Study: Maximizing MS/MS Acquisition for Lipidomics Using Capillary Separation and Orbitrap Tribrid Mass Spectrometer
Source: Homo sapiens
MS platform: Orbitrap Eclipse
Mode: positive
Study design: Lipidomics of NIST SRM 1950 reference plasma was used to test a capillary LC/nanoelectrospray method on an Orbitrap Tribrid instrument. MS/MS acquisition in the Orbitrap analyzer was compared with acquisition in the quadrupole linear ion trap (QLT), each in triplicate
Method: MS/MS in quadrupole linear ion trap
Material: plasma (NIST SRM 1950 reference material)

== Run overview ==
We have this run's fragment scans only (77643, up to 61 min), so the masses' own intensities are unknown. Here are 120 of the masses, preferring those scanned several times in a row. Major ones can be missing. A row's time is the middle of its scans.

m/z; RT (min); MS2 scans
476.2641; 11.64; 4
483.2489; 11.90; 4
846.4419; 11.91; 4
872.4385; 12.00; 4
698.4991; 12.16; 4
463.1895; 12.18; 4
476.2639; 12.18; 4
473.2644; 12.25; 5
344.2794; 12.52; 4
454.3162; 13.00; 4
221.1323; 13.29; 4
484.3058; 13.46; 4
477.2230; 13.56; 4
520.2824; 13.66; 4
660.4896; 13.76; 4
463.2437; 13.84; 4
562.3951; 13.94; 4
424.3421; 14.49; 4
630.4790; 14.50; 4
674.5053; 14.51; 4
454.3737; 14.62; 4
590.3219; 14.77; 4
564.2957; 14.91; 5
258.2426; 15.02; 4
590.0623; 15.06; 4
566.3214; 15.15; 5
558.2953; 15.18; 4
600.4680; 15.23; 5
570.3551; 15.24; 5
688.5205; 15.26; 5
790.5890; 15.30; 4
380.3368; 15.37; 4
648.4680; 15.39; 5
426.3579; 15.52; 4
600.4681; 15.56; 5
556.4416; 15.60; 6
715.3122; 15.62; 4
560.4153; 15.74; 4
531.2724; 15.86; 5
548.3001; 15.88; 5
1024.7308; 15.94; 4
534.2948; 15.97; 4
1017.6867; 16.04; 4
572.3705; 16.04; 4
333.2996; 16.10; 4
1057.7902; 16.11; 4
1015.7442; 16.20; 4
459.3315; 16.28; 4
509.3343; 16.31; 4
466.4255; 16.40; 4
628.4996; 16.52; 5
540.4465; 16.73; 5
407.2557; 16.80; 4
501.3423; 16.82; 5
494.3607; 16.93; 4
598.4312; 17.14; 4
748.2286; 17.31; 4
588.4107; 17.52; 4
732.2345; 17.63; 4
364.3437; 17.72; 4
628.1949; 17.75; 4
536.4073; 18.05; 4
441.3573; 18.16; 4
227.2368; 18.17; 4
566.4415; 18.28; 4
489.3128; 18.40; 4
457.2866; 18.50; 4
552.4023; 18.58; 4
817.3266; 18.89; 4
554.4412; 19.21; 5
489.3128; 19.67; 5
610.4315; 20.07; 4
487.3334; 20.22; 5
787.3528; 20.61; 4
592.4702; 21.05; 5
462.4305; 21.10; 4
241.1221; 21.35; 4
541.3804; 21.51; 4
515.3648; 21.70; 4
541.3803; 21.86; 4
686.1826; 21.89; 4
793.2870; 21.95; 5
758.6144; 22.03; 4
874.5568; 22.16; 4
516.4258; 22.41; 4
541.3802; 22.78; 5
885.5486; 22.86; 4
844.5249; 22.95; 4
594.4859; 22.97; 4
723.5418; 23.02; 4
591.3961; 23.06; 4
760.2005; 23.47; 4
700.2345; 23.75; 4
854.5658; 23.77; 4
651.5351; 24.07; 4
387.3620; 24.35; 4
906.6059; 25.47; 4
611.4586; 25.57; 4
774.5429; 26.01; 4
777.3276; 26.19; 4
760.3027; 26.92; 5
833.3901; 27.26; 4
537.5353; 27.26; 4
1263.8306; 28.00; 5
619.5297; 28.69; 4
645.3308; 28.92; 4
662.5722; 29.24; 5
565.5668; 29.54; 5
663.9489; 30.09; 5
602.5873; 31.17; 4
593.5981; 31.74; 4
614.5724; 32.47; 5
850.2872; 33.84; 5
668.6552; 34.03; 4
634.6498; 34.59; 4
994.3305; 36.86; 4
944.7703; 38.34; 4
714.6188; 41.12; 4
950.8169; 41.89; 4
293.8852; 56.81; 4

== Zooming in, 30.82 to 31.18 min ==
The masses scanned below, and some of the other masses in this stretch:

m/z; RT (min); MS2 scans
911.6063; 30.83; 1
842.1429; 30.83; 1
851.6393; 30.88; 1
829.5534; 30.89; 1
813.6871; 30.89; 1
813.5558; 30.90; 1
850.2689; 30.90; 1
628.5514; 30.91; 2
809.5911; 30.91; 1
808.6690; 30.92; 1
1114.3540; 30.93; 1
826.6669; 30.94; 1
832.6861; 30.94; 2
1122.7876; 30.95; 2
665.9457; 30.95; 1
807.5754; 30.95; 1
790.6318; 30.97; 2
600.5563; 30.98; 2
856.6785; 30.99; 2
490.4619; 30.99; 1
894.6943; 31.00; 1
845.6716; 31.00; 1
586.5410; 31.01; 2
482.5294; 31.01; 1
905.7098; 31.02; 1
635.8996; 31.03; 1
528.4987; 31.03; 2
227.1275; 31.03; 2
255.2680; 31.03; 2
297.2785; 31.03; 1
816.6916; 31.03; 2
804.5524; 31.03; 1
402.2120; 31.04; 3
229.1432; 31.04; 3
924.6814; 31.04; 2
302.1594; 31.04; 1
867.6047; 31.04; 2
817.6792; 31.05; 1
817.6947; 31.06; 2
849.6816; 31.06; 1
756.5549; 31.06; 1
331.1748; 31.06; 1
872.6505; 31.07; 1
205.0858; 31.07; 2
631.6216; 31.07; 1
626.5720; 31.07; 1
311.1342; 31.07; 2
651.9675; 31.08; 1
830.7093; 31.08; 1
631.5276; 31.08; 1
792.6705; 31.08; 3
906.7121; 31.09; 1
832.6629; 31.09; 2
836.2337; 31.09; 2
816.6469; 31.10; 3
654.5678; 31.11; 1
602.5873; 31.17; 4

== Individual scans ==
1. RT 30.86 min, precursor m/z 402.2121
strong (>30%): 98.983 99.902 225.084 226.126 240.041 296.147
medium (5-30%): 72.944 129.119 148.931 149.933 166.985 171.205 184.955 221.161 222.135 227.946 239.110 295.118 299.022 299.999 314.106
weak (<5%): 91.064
Likely siloxane background ion. A better scan would help confirm this.

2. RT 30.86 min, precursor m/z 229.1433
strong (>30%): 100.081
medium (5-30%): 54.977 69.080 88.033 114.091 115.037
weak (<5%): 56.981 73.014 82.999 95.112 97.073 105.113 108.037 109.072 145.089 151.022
Tentative composition C12H21O4+. Another ion of the same compound would help confirm this. Much of the strong signal is not assigned to this ion.

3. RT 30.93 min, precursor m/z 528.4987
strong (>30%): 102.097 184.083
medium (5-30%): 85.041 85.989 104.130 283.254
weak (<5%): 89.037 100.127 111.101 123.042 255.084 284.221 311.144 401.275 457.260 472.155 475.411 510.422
Tentative composition C32H66NO4+. Much of the strong signal is not assigned to this ion.

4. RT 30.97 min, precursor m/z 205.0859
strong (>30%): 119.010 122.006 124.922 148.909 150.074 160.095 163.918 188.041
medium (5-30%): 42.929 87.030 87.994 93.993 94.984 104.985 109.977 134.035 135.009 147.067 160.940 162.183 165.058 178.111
Tentative composition C12H13O3+. Much of the strong signal is not assigned to this ion.

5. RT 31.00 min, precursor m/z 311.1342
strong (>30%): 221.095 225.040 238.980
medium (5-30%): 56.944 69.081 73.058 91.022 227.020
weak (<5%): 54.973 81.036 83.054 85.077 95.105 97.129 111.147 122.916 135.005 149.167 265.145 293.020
Likely siloxane background ion. A better scan would help confirm this.

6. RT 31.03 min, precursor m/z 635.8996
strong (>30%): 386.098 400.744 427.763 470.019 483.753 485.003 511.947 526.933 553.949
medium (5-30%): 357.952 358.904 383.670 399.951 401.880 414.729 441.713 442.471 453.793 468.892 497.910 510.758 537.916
Likely inorganic or metal-containing ion.

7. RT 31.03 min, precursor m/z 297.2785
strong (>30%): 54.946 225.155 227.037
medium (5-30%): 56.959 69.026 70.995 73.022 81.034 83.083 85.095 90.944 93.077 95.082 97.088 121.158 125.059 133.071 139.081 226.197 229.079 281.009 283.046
Unknown.

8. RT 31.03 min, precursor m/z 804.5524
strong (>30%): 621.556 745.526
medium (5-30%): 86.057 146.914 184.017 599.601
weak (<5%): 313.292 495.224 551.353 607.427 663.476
Ion formula C46H79NO8P+; adduct and structure open. A better scan would help confirm this.

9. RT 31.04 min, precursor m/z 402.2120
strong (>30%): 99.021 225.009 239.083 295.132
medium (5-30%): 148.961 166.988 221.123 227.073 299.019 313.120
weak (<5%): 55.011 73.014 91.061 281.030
Likely siloxane background ion. A better scan would help confirm this.

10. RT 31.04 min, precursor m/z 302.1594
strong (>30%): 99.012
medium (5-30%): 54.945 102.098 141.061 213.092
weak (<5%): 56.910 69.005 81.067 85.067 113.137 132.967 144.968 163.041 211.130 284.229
Ion formula C14H24NO6+; adduct and structure open. A better scan would help confirm this. Much of the strong signal is not assigned to this ion.

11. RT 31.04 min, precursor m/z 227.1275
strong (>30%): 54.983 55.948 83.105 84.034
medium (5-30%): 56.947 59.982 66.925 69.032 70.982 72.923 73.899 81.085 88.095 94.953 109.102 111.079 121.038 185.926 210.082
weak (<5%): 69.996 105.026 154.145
Ion formula C12H19O4+; adduct and structure open. A better scan would help confirm this. Much of the strong signal is not assigned to this ion.

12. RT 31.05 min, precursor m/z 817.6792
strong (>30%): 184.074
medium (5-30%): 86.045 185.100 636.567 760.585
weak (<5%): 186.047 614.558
Tentative composition C46H94N2O7P+.

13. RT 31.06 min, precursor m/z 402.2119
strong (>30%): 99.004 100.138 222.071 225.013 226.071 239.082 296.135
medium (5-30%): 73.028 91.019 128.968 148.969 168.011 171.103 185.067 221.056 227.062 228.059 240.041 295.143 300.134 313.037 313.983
Likely siloxane background ion. A better scan would help confirm this.

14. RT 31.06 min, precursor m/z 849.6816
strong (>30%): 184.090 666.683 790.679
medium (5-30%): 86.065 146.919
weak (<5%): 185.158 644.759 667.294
Ion formula C48H95N2NaO6P+; adduct and structure open. A better scan would help confirm this.

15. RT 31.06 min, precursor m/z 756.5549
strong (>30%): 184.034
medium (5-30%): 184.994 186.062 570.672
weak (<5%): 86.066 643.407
Tentative composition C42H79NO8P+. A better scan would help confirm this.

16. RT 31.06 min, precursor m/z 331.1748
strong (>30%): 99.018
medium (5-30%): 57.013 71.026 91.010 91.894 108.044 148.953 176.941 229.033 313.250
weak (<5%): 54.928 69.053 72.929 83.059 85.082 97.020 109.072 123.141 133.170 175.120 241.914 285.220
Unassigned.

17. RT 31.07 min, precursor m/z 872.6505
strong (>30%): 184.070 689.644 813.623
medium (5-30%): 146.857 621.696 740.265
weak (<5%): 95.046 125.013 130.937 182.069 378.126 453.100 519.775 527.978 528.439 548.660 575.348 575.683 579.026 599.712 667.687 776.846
Ion formula C50H92NNaO7P+; adduct and structure open. Likely class: Glycerophospholipids. Another ion of the same compound would help confirm this.
Fragment ions: 689.644 = C45H85O4+

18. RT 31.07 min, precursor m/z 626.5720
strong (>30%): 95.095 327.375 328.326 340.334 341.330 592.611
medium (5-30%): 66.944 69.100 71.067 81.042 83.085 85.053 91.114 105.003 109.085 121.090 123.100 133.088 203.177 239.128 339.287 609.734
Tentative composition C38H76NO5+.

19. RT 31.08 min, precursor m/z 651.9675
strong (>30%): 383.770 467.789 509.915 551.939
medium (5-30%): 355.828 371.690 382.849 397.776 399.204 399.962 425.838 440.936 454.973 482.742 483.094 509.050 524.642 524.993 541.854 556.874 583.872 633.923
Likely inorganic or metal-containing ion.

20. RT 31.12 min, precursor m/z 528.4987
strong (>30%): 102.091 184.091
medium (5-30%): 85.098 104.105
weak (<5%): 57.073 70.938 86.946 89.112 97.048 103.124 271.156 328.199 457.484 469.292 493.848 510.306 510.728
Tentative composition C32H66NO4+.
Fragment ions: 102.091 = C5H12NO+

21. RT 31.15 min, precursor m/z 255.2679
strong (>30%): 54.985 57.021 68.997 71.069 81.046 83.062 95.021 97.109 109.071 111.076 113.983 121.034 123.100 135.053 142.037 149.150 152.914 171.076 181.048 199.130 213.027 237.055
Not annotated.

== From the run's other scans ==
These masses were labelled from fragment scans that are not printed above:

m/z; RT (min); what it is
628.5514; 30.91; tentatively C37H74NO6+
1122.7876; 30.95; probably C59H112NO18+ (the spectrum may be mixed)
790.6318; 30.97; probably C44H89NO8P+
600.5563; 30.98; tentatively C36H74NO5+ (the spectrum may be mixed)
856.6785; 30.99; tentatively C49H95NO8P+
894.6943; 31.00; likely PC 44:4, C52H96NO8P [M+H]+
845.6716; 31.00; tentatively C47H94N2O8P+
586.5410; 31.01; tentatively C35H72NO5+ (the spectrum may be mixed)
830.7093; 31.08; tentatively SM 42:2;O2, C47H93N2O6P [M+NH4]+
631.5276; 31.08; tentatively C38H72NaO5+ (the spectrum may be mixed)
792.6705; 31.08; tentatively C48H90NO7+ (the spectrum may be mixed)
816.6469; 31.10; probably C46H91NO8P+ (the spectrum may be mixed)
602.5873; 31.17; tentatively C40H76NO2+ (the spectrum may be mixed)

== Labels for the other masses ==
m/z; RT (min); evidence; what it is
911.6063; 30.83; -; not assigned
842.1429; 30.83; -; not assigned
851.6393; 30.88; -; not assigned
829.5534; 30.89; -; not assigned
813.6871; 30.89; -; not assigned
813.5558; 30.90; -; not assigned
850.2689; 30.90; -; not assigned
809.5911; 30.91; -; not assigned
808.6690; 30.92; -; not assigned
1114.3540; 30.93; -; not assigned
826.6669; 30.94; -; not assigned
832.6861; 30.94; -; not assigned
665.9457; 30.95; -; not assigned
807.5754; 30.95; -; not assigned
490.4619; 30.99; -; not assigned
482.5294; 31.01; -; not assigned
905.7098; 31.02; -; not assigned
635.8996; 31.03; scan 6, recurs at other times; probably an inorganic or metal-containing ion (perhaps background, or a peak's tail)
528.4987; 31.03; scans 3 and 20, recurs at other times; tentatively C32H66NO4+ (the spectrum may be mixed) (perhaps background, or a peak's tail)
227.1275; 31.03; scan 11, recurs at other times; probably C12H19O4+ (the spectrum may be mixed) (perhaps background, or a peak's tail)
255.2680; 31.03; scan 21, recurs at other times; not assigned (perhaps background, or a peak's tail)
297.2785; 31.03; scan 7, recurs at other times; not assigned (perhaps background, or a peak's tail)
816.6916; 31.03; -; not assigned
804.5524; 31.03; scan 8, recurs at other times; probably C46H79NO8P+ (perhaps background, or a peak's tail)
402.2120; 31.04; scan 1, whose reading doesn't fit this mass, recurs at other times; not assigned (perhaps background, or a peak's tail)
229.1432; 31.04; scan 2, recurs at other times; tentatively C12H21O4+ (the spectrum may be mixed) (perhaps background, or a peak's tail)
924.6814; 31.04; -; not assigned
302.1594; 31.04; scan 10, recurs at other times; probably C14H24NO6+ (the spectrum may be mixed) (perhaps background, or a peak's tail)
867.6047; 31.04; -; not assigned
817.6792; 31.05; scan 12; tentatively C46H94N2O7P+
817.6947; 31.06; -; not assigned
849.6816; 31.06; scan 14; probably C48H95N2NaO6P+
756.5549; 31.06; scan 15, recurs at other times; tentatively C42H79NO8P+ (perhaps background, or a peak's tail)
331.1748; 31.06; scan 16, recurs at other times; not assigned (perhaps background, or a peak's tail)
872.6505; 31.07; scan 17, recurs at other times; probably C50H92NNaO7P+ (perhaps background, or a peak's tail)
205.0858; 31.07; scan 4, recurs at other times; tentatively C12H13O3+ (the spectrum may be mixed) (perhaps background, or a peak's tail)
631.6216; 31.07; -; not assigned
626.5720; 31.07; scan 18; tentatively C38H76NO5+
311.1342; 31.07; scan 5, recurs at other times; probably a siloxane background ion (perhaps background, or a peak's tail)
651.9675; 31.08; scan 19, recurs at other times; probably an inorganic or metal-containing ion (perhaps background, or a peak's tail)
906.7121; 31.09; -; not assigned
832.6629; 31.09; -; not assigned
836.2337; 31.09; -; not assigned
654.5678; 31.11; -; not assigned